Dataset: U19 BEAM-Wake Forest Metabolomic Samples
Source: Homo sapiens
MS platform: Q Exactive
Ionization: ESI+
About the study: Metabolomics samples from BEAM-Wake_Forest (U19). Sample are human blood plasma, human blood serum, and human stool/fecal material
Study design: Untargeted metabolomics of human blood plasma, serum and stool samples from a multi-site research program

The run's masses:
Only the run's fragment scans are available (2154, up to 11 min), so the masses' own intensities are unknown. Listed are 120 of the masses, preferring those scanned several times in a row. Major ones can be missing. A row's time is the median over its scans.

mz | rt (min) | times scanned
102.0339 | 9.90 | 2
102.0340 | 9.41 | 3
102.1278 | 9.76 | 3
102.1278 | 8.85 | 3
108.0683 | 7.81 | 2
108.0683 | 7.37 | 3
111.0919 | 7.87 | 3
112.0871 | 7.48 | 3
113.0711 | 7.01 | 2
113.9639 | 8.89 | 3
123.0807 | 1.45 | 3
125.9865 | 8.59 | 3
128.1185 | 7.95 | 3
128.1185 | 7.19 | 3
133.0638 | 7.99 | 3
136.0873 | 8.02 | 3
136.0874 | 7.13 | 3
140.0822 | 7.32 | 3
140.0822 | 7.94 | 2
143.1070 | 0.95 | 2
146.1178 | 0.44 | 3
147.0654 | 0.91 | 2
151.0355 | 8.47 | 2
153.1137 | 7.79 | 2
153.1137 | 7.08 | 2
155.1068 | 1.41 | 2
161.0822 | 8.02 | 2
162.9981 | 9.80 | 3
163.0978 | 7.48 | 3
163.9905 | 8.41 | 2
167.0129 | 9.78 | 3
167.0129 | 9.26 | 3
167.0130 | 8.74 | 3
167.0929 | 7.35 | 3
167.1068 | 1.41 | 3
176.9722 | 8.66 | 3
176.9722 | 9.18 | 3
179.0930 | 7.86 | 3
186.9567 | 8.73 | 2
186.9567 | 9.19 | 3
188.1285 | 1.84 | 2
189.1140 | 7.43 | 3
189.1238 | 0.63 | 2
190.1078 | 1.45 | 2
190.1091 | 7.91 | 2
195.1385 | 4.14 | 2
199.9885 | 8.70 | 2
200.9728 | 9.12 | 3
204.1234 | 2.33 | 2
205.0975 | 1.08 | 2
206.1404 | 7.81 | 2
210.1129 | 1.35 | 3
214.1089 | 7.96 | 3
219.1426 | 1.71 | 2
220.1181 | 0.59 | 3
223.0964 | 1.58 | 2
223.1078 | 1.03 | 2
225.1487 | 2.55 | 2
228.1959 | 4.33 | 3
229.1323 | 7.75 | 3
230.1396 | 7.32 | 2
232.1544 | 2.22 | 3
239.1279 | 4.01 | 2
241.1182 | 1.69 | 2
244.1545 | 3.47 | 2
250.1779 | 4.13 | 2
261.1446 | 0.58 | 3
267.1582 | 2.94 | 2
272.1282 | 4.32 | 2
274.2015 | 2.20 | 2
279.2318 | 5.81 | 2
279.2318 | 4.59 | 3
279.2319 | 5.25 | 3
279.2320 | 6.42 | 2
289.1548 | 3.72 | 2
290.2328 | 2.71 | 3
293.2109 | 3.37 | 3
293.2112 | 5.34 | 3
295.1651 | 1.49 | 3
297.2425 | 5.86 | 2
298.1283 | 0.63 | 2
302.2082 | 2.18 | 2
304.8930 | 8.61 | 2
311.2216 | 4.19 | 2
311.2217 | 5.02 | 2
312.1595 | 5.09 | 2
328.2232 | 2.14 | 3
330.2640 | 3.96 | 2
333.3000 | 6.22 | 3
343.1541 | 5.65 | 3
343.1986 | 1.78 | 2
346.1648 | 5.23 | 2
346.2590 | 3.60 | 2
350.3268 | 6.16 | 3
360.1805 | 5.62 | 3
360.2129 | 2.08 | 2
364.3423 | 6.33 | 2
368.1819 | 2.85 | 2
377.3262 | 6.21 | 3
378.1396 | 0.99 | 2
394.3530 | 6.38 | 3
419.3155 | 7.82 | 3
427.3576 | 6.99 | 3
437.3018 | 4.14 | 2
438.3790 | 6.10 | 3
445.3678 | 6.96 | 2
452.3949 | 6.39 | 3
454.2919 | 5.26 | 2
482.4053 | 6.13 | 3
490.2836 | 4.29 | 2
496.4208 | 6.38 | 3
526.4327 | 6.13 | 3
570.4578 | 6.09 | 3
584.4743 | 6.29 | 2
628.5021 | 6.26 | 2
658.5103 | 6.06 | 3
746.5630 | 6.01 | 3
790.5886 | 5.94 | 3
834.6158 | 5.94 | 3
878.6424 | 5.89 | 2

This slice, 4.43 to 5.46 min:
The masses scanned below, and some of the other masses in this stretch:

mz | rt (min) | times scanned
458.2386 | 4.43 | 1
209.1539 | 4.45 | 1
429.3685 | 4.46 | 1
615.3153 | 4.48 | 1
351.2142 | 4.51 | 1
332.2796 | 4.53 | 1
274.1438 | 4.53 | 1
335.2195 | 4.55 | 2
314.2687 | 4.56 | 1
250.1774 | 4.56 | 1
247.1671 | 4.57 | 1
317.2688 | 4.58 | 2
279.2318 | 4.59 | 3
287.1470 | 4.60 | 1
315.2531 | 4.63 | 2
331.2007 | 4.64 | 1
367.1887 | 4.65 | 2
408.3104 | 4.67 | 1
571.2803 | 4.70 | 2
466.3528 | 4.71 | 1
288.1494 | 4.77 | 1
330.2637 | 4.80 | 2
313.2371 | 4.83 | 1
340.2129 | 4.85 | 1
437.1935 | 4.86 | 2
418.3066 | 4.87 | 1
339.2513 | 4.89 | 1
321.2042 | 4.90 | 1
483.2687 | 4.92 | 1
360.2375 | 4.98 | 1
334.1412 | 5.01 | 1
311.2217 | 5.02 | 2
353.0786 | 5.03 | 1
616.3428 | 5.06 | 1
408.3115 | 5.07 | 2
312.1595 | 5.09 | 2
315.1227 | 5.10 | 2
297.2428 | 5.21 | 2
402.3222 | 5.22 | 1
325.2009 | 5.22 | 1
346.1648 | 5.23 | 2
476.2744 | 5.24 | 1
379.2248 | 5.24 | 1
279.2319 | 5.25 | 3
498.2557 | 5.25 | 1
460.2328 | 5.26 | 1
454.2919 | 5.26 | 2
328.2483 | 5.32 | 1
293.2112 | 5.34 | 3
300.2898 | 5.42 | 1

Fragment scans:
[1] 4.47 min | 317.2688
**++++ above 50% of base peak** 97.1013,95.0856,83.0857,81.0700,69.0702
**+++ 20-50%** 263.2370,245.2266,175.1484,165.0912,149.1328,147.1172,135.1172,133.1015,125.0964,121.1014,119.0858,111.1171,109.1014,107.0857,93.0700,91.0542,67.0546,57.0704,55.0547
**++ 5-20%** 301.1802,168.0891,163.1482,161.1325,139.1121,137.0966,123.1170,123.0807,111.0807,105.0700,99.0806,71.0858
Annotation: [M+H]+ of C18H36O4; probably 9,10-Dihydroxystearic acid, CCCCCCCCC(O)C(O)CCCCCCCC(=O)O or a near isomer. Estimated probability 0.82. Class: Fatty Acyls.
Peak formulas, by exact mass: m/z 55.0547 C4H7+; m/z 57.0704 C4H9+; m/z 67.0546 C5H7+; m/z 69.0702 C5H9+; m/z 71.0858 C5H11+; m/z 81.0700 C6H9+; m/z 83.0857 C6H11+; m/z 91.0542 C7H7+; m/z 93.0700 C7H9+; m/z 95.0856 C7H11+; m/z 97.1013 C7H13+; m/z 99.0806 C6H11O+; m/z 105.0700 C8H9+; m/z 107.0857 C8H11+; m/z 109.1014 C8H13+; m/z 111.0807 C7H11O+; m/z 111.1171 C8H15+; m/z 119.0858 C9H11+; m/z 121.1014 C9H13+; m/z 123.0807 C8H11O+; m/z 123.1170 C9H15+; m/z 125.0964 C8H13O+; m/z 133.1015 C10H13+; m/z 135.1172 C10H15+; m/z 137.0966 C9H13O+; m/z 139.1121 C9H15O+; m/z 147.1172 C11H15+; m/z 149.1328 C11H17+; m/z 161.1325 C12H17+; m/z 163.1482 C12H19+; m/z 245.2266 C18H29+; m/z 263.2370 C18H31O+

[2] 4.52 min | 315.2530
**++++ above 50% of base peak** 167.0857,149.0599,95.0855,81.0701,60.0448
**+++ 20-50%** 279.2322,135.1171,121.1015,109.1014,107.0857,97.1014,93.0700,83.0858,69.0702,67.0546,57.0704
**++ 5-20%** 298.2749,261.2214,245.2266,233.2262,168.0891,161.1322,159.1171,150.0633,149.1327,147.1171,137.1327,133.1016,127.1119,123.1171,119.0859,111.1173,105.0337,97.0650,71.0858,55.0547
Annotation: Ion formula C18H35O4+; adduct and structure open. Estimated probability 1.00.
Peak formulas, by exact mass: m/z 55.0547 C4H7+; m/z 57.0704 C4H9+; m/z 67.0546 C5H7+; m/z 69.0702 C5H9+; m/z 71.0858 C5H11+; m/z 81.0701 C6H9+; m/z 83.0858 C6H11+; m/z 93.0700 C7H9+; m/z 95.0855 C7H11+; m/z 97.0650 C6H9O+; m/z 97.1014 C7H13+; m/z 105.0337 C7H5O+; m/z 107.0857 C8H11+; m/z 109.1014 C8H13+; m/z 111.1173 C8H15+; m/z 119.0859 C9H11+; m/z 121.1015 C9H13+; m/z 123.1171 C9H15+; m/z 127.1119 C8H15O+; m/z 133.1016 C10H13+; m/z 135.1171 C10H15+; m/z 137.1327 C10H17+; m/z 147.1171 C11H15+; m/z 149.1327 C11H17+; m/z 159.1171 C12H15+; m/z 161.1322 C12H17+; m/z 233.2262 C17H29+; m/z 261.2214 C18H29O+; m/z 279.2322 C18H31O2+

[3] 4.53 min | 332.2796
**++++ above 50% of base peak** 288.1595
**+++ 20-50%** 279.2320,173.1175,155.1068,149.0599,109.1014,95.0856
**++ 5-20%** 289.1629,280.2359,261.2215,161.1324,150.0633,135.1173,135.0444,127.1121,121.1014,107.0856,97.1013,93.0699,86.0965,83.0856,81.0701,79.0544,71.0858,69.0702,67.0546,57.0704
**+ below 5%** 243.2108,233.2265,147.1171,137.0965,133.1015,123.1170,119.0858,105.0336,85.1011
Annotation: C18H38NO4+; most likely C18H34O4 as [M+NH4]+. No structure assigned. A better scan would help confirm this. Estimated probability 0.91.
Peak formulas, by exact mass: m/z 57.0704 C4H9+; m/z 67.0546 C5H7+; m/z 69.0702 C5H9+; m/z 71.0858 C5H11+; m/z 79.0544 C6H7+; m/z 81.0701 C6H9+; m/z 83.0856 C6H11+; m/z 93.0699 C7H9+; m/z 95.0856 C7H11+; m/z 97.1013 C7H13+; m/z 105.0336 C7H5O+; m/z 107.0856 C8H11+; m/z 109.1014 C8H13+; m/z 119.0858 C9H11+; m/z 121.1014 C9H13+; m/z 123.1170 C9H15+; m/z 127.1121 C8H15O+; m/z 133.1015 C10H13+; m/z 135.1173 C10H15+; m/z 137.0965 C9H13O+; m/z 147.1171 C11H15+; m/z 155.1068 C9H15O2+; m/z 161.1324 C12H17+; m/z 173.1175 C9H17O3+; m/z 233.2265 C17H29+; m/z 243.2108 C18H27+; m/z 261.2215 C18H29O+; m/z 279.2320 C18H31O2+

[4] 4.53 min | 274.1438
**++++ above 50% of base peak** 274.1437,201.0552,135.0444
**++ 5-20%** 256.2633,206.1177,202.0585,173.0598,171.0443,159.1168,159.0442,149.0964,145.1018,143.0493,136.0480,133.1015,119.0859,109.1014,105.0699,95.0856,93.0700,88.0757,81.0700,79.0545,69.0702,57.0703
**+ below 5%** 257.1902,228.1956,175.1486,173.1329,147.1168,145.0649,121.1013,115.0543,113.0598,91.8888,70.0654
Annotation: Level 3: C16H19NO3 | [M+H]+ | Piperlonguminine or isomer | CC(C)CNC(=O)C=CC=Cc1ccc2c(c1)OCO2. Class: Organoheterocyclic compounds > Benzodioxoles.
Peak formulas, by exact mass: m/z 57.0703 C4H9+; m/z 115.0543 C9H7+; m/z 135.0444 C8H7O2+; m/z 143.0493 C10H7O+; m/z 145.0649 C10H9O+; m/z 159.0442 C10H7O2+; m/z 171.0443 C11H7O2+; m/z 173.0598 C11H9O2+; m/z 201.0552 C12H9O3+; m/z 206.1177 C12H16NO2+; m/z 274.1437 C16H20NO3+ precursor

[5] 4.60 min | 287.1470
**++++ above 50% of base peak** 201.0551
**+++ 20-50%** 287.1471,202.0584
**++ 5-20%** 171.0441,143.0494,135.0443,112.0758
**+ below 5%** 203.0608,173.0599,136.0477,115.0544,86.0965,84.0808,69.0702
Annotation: Ion formula C17H20NO3+; adduct and structure open. What was isolated is the M+1 isotope of that ion. Estimated probability 0.94.

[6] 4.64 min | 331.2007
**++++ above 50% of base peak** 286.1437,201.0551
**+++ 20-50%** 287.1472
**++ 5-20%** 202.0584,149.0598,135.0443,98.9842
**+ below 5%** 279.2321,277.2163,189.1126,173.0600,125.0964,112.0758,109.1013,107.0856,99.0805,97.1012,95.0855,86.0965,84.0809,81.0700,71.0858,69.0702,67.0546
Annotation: C19H27N2O3+; most likely C19H26N2O3 as [M+H]+. No structure assigned. Estimated probability 0.95. Class: Benzodioxoles.
Peak formulas, by exact mass: m/z 95.0855 C7H11+; m/z 112.0758 C6H10NO+; m/z 135.0443 C8H7O2+; m/z 149.0598 C9H9O2+; m/z 201.0551 C12H9O3+; m/z 286.1437 C17H20NO3+

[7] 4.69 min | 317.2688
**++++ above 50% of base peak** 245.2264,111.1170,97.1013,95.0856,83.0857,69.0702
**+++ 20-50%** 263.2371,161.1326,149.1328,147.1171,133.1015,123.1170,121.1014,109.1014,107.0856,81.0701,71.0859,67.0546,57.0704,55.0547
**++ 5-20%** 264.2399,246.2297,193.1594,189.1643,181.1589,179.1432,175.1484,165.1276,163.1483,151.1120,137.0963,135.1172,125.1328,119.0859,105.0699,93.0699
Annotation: C18H37O4+; most likely C18H36O4 as [M+H]+. No structure assigned. Estimated probability 0.97. Class: Fatty Acyls.
Peak formulas, by exact mass: m/z 55.0547 C4H7+; m/z 57.0704 C4H9+; m/z 67.0546 C5H7+; m/z 69.0702 C5H9+; m/z 71.0859 C5H11+; m/z 81.0701 C6H9+; m/z 83.0857 C6H11+; m/z 93.0699 C7H9+; m/z 95.0856 C7H11+; m/z 97.1013 C7H13+; m/z 105.0699 C8H9+; m/z 107.0856 C8H11+; m/z 109.1014 C8H13+; m/z 111.1170 C8H15+; m/z 119.0859 C9H11+; m/z 121.1014 C9H13+; m/z 123.1170 C9H15+; m/z 125.1328 C9H17+; m/z 133.1015 C10H13+; m/z 135.1172 C10H15+; m/z 137.0963 C9H13O+; m/z 147.1171 C11H15+; m/z 149.1328 C11H17+; m/z 151.1120 C10H15O+; m/z 161.1326 C12H17+; m/z 163.1483 C12H19+; m/z 165.1276 C11H17O+; m/z 245.2264 C18H29+; m/z 263.2371 C18H31O+

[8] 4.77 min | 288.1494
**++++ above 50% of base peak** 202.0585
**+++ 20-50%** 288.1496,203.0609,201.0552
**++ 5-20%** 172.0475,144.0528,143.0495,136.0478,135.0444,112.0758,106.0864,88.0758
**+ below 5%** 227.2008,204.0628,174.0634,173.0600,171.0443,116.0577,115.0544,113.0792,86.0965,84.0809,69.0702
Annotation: Small ions: 112.0758 C6H10NO+, 106.0864 C4H12NO2+, 88.0758 C4H10NO+. No confident formula. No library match.

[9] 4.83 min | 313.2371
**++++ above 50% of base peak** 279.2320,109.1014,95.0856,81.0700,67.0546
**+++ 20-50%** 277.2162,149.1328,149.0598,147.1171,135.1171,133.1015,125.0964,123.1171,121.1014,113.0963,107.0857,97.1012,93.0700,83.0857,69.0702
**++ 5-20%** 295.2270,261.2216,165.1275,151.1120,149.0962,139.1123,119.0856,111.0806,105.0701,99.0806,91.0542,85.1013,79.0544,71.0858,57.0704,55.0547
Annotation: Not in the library, but it fragments like FA 18:1;O2 offset by -2.0157 = -H2. 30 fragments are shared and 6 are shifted. Formula C18H32O4, [M+H]+. Most simply two fewer hydrogens (one more ring or double bond), position undetermined. The formula is firmer than the structure.
Peak formulas, by exact mass: m/z 55.0547 C4H7+; m/z 57.0704 C4H9+; m/z 67.0546 C5H7+; m/z 69.0702 C5H9+; m/z 71.0858 C5H11+; m/z 79.0544 C6H7+; m/z 81.0700 C6H9+; m/z 83.0857 C6H11+; m/z 85.1013 C6H13+; m/z 91.0542 C7H7+; m/z 93.0700 C7H9+; m/z 95.0856 C7H11+; m/z 97.1012 C7H13+; m/z 99.0806 C6H11O+; m/z 105.0701 C8H9+; m/z 107.0857 C8H11+; m/z 109.1014 C8H13+; m/z 111.0806 C7H11O+; m/z 113.0963 C7H13O+; m/z 119.0856 C9H11+; m/z 121.1014 C9H13+; m/z 123.1171 C9H15+; m/z 133.1015 C10H13+; m/z 135.1171 C10H15+; m/z 147.1171 C11H15+; m/z 149.0598 C9H9O2+; m/z 149.0962 C10H13O+; m/z 149.1328 C11H17+; m/z 151.1120 C10H15O+; m/z 165.1275 C11H17O+; m/z 277.2162 C18H29O2+

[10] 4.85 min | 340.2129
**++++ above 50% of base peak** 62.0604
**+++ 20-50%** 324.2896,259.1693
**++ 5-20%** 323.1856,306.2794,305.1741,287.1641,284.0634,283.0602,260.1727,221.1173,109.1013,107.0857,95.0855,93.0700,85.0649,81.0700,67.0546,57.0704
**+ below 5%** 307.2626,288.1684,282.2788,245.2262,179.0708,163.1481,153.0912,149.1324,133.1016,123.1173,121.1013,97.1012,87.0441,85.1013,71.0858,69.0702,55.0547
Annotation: Ion formula C18H30NO5+; adduct and structure open. A better scan would help confirm this. Estimated probability 0.91.
Peak formulas, by exact mass: m/z 57.0704 C4H9+; m/z 67.0546 C5H7+; m/z 69.0702 C5H9+; m/z 81.0700 C6H9+; m/z 85.0649 C5H9O+; m/z 93.0700 C7H9+; m/z 95.0855 C7H11+; m/z 107.0857 C8H11+; m/z 109.1013 C8H13+; m/z 121.1013 C9H13+; m/z 153.0912 C9H13O2+; m/z 221.1173 C13H17O3+; m/z 259.1693 C17H23O2+; m/z 287.1641 C18H23O3+; m/z 323.1856 C18H27O5+

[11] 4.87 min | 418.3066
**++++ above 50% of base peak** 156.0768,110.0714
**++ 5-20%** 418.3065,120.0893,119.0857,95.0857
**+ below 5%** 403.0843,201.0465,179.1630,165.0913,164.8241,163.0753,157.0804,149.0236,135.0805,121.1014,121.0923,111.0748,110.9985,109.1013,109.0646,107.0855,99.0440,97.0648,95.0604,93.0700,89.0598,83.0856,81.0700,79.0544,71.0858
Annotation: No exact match. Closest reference: FA 18:3 amide of histidine ([M+H]+ 416.2908), shifted by +2.0157 (+H2). (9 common, 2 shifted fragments) That gives C24H39N3O3 ([M+H]+). Reads as two more hydrogens (a reduced form). Treat the relationship as a lead only.
Peak formulas, by exact mass: m/z 71.0858 C5H11+; m/z 79.0544 C6H7+; m/z 81.0700 C6H9+; m/z 83.0856 C6H11+; m/z 93.0700 C7H9+; m/z 95.0604 C5H7N2+; m/z 95.0857 C7H11+; m/z 97.0648 C6H9O+; m/z 107.0855 C8H11+; m/z 109.1013 C8H13+; m/z 110.0714 C5H8N3+; m/z 119.0857 C9H11+; m/z 121.1014 C9H13+; m/z 156.0768 C6H10N3O2+; m/z 418.3065 C24H40N3O3+ precursor

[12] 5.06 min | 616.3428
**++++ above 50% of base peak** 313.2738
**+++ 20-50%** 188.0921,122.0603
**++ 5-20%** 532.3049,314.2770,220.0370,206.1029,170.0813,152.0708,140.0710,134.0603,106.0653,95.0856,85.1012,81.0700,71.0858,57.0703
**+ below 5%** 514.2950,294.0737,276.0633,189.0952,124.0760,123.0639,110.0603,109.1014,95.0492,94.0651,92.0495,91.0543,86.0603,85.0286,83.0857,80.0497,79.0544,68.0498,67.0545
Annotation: Small ions: 170.0813 C8H12NO3+, 152.0708 C8H10NO2+, 140.0710 C7H10NO2+, 122.0603 C7H8NO+, 106.0653 C7H8N+, 95.0856 C7H11+, 85.1012 C6H13+, 81.0700 C6H9+, 71.0858 C5H11+, 57.0703 C4H9+. No confident formula. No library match.

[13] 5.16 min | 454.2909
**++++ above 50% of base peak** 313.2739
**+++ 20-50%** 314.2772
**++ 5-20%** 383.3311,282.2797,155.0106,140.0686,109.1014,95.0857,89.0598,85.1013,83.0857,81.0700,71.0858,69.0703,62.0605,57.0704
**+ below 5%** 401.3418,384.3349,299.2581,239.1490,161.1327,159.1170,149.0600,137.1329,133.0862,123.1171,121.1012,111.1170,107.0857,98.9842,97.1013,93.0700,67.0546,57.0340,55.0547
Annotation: Ion formula C21H45NO7P+; adduct and structure open. Estimated probability 1.00. Class: Glycerophospholipids.
Peak formulas, by exact mass: m/z 57.0340 C3H5O+; m/z 57.0704 C4H9+; m/z 62.0605 C2H8NO+; m/z 67.0546 C5H7+; m/z 69.0703 C5H9+; m/z 71.0858 C5H11+; m/z 81.0700 C6H9+; m/z 83.0857 C6H11+; m/z 85.1013 C6H13+; m/z 89.0598 C4H9O2+; m/z 95.0857 C7H11+; m/z 97.1013 C7H13+; m/z 109.1014 C8H13+; m/z 133.0862 C6H13O3+; m/z 155.0106 C3H8O5P+; m/z 282.2797 C18H36NO+; m/z 313.2739 C19H37O3+

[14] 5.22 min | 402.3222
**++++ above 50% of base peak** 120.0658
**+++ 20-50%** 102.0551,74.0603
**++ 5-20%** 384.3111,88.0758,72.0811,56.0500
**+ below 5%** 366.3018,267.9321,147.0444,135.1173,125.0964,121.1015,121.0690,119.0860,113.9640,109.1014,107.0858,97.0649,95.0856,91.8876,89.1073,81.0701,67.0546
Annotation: C22H44NO5+; most likely C22H43NO5 as [M+H]+. No structure assigned. Estimated probability 0.95. Class: Carboxylic acids and derivatives.
Peak formulas, by exact mass: m/z 56.0500 C3H6N+; m/z 72.0811 C4H10N+; m/z 74.0603 C3H8NO+; m/z 81.0701 C6H9+; m/z 88.0758 C4H10NO+; m/z 95.0856 C7H11+; m/z 102.0551 C4H8NO2+; m/z 109.1014 C8H13+; m/z 120.0658 C4H10NO3+; m/z 384.3111 C22H42NO4+
Chance of each structure for C22H43NO5 [M+H]+: CCCCCCC(O)CCCCCCCCCCC(=O)NC(C(=O)O)C(C)O (in silico), p=17%; CCCCCCC(O)CCCCCCCCCCC(=O)NC(CCO)C(=O)O (in silico), p=3%; not listed, p=80%

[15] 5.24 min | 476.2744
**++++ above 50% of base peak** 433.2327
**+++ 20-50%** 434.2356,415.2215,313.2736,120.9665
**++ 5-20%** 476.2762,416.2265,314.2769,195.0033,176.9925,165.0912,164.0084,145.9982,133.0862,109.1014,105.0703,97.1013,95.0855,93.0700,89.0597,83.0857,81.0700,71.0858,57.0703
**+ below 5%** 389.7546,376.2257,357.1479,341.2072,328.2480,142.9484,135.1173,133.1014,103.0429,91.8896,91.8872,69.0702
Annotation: [M+Na]+ of C21H44NO7P. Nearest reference: LPE 16:0; the fit is partial. (lysophosphatidylethanolamine).
Peak formulas, by exact mass: m/z 57.0703 C4H9+; m/z 69.0702 C5H9+; m/z 71.0858 C5H11+; m/z 81.0700 C6H9+; m/z 83.0857 C6H11+; m/z 95.0855 C7H11+; m/z 97.1013 C7H13+; m/z 109.1014 C8H13+; m/z 145.9982 C2H6NNaO3P+; m/z 164.0084 C2H8NNaO4P+; m/z 176.9925 C3H7NaO5P+; m/z 195.0033 C3H9NaO6P+; m/z 313.2736 C19H37O3+; m/z 415.2215 C19H37NaO6P+; m/z 433.2327 C19H39NaO7P+; m/z 476.2762 C21H44NNaO7P+ precursor

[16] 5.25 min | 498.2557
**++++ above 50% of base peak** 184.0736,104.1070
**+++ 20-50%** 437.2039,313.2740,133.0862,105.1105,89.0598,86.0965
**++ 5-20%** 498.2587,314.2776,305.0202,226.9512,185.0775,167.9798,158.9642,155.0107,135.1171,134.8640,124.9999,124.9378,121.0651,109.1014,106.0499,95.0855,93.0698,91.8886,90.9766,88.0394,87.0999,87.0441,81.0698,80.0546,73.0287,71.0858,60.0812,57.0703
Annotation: Elutes with scan 15, and together they fit one molecule, C21H44NO7P, as [M+Na]+ there and [M+2Na-H]+ here. Without that clue: Small ions: 135.1171 C10H15+, 133.0862 C6H13O3+, 121.0651 C8H9O+, 109.1014 C8H13+, 106.0499 C3H8NO3+, 104.1070 C5H14NO+, 95.0855 C7H11+, 93.0698 C7H9+, 89.0598 C4H9O2+, 88.0394 C3H6NO2+, 87.0441 C4H7O2+, 86.0965 C5H12N+, 81.0698 C6H9+, 73.0287 C3H5O2+, 71.0858 C5H11+, 60.0812 C3H10N+, 57.0703 C4H9+. No confident formula. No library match.

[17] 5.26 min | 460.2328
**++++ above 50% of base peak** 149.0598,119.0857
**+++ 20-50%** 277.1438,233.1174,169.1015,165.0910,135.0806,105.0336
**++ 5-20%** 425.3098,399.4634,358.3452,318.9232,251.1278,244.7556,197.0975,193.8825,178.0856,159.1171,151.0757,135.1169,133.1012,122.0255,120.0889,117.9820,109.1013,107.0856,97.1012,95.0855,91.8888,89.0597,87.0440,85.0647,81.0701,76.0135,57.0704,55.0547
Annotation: C25H34NO7+; most likely C25H30O7 as [M+NH4]+. No structure assigned. Estimated probability 0.91.
Peak formulas, by exact mass: m/z 55.0547 C4H7+; m/z 57.0704 C4H9+; m/z 81.0701 C6H9+; m/z 85.0647 C5H9O+; m/z 87.0440 C4H7O2+; m/z 95.0855 C7H11+; m/z 97.1012 C7H13+; m/z 105.0336 C7H5O+; m/z 107.0856 C8H11+; m/z 109.1013 C8H13+; m/z 119.0857 C9H11+; m/z 133.1012 C10H13+; m/z 135.0806 C9H11O+; m/z 135.1169 C10H15+; m/z 149.0598 C9H9O2+; m/z 151.0757 C9H11O2+; m/z 159.1171 C12H15+; m/z 165.0910 C10H13O2+; m/z 169.1015 C13H13+; m/z 178.0856 C10H12NO2+; m/z 233.1174 C14H17O3+; m/z 251.1278 C14H19O4+; m/z 277.1438 C16H21O4+

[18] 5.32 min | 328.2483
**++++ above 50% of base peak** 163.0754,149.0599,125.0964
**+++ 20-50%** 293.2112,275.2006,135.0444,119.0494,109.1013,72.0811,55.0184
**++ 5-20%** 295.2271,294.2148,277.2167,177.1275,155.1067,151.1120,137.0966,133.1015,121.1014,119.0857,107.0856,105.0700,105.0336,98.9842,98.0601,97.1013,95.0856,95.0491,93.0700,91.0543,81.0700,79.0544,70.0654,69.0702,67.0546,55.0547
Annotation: Ion formula C18H34NO4+; adduct and structure open. Estimated probability 1.00.
Peak formulas, by exact mass: m/z 55.0184 C3H3O+; m/z 55.0547 C4H7+; m/z 67.0546 C5H7+; m/z 69.0702 C5H9+; m/z 79.0544 C6H7+; m/z 81.0700 C6H9+; m/z 91.0543 C7H7+; m/z 93.0700 C7H9+; m/z 95.0491 C6H7O+; m/z 95.0856 C7H11+; m/z 97.1013 C7H13+; m/z 105.0336 C7H5O+; m/z 105.0700 C8H9+; m/z 107.0856 C8H11+; m/z 109.1013 C8H13+; m/z 119.0494 C8H7O+; m/z 119.0857 C9H11+; m/z 121.1014 C9H13+; m/z 125.0964 C8H13O+; m/z 133.1015 C10H13+; m/z 135.0444 C8H7O2+; m/z 137.0966 C9H13O+; m/z 149.0599 C9H9O2+; m/z 151.1120 C10H15O+; m/z 155.1067 C9H15O2+; m/z 163.0754 C10H11O2+; m/z 177.1275 C12H17O+; m/z 275.2006 C18H27O2+; m/z 293.2112 C18H29O3+

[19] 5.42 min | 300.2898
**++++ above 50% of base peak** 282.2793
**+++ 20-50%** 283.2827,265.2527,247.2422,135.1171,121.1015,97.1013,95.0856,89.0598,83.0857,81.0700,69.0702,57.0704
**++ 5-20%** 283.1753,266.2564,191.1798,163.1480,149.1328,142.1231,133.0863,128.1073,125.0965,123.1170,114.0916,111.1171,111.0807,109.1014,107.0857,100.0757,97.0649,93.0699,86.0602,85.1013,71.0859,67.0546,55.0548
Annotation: Ion formula C18H38NO2+; adduct and structure open. Estimated probability 1.00. Class: Fatty Acyls.
Peak formulas, by exact mass: m/z 55.0548 C4H7+; m/z 57.0704 C4H9+; m/z 67.0546 C5H7+; m/z 69.0702 C5H9+; m/z 71.0859 C5H11+; m/z 81.0700 C6H9+; m/z 83.0857 C6H11+; m/z 85.1013 C6H13+; m/z 86.0602 C4H8NO+; m/z 93.0699 C7H9+; m/z 95.0856 C7H11+; m/z 97.0649 C6H9O+; m/z 97.1013 C7H13+; m/z 100.0757 C5H10NO+; m/z 107.0857 C8H11+; m/z 109.1014 C8H13+; m/z 111.0807 C7H11O+; m/z 111.1171 C8H15+; m/z 114.0916 C6H12NO+; m/z 121.1015 C9H13+; m/z 123.1170 C9H15+; m/z 125.0965 C8H13O+; m/z 128.1073 C7H14NO+; m/z 135.1171 C10H15+; m/z 142.1231 C8H16NO+; m/z 149.1328 C11H17+; m/z 163.1480 C12H19+; m/z 247.2422 C18H31+; m/z 265.2527 C18H33O+; m/z 282.2793 C18H36NO+

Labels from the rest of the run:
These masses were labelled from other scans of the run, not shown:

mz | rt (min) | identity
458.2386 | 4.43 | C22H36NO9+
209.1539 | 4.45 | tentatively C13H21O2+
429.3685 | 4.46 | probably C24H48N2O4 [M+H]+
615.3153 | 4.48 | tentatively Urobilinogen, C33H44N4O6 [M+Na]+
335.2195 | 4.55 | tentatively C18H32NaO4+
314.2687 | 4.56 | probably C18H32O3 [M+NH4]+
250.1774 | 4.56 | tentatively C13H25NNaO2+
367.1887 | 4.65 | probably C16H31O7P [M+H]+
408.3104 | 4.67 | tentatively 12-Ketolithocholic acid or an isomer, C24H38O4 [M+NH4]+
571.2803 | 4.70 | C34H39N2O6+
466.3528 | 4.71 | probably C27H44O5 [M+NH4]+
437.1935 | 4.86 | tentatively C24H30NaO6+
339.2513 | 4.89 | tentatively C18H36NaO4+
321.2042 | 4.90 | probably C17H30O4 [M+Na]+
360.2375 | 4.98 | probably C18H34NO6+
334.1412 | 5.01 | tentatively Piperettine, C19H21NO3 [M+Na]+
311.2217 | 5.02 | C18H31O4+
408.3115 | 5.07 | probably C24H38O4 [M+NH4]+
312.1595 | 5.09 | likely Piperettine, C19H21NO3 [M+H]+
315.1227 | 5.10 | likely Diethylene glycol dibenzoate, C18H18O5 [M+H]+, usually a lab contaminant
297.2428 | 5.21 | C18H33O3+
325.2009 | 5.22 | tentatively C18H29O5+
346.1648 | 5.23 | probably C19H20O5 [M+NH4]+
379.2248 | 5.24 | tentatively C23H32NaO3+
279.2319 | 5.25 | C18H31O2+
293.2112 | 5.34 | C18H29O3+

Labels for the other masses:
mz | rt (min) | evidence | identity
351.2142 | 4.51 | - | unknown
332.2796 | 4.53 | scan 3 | probably C18H34O4 [M+NH4]+
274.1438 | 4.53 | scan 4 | tentatively Piperlonguminine or an isomer, C16H19NO3 [M+H]+
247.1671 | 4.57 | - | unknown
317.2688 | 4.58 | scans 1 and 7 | likely 9,10-Dihydroxystearic acid or an isomer, C18H36O4 [M+H]+
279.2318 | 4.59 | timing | probably [M+H-2H2O]+ of the molecule that gives 332.2796 (C18H34O4)
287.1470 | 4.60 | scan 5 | perhaps an isotope peak of C17H20NO3+
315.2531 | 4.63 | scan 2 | C18H35O4+
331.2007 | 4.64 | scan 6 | probably C19H26N2O3 [M+H]+
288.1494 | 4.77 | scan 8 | unknown
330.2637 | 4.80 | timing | probably [M+NH4]+ of the molecule that gives 313.2371 (C18H32O4)
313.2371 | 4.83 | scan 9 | probably C18H32O4 [M+H]+
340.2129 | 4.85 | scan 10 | probably C18H30NO5+
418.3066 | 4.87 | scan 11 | probably C24H39N3O3 [M+H]+
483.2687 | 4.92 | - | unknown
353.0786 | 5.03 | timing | probably [M+K]+ of the molecule that gives 315.1227 (likely Diethylene glycol dibenzoate), usually a lab contaminant
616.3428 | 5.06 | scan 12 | unknown
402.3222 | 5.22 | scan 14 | probably C22H43NO5 [M+H]+
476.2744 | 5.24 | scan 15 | tentatively LPE 16:0 or an isomer, C21H44NO7P [M+Na]+
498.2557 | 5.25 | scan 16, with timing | probably [M+2Na-H]+ of the molecule that gives 476.2744 (tentatively LPE 16:0 or an isomer)
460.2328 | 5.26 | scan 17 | probably C25H30O7 [M+NH4]+
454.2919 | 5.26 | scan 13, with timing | probably [M+H]+ of the molecule that gives 476.2744 (tentatively LPE 16:0 or an isomer)
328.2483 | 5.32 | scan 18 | C18H34NO4+
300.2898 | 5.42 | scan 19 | C18H38NO2+

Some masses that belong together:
- At 4.53 min, 2 masses probably come from one molecule, C18H34O4: 332.2796 [M+NH4]+ and 279.2318 [M+H-2H2O]+.
- At 4.83 min, 2 masses probably come from one molecule, C18H32O4: 313.2371 [M+H]+ and 330.2637 [M+NH4]+.
- At 5.10 min, 2 masses probably come from one molecule, likely Diethylene glycol dibenzoate (C18H18O5), usually a lab contaminant: 315.1227 [M+H]+ and 353.0786 [M+K]+.
- At 5.24 min, 3 masses probably come from one molecule, tentatively LPE 16:0 or an isomer (C21H44NO7P): 476.2744 [M+Na]+, 454.2919 [M+H]+ and 498.2557 [M+2Na-H]+.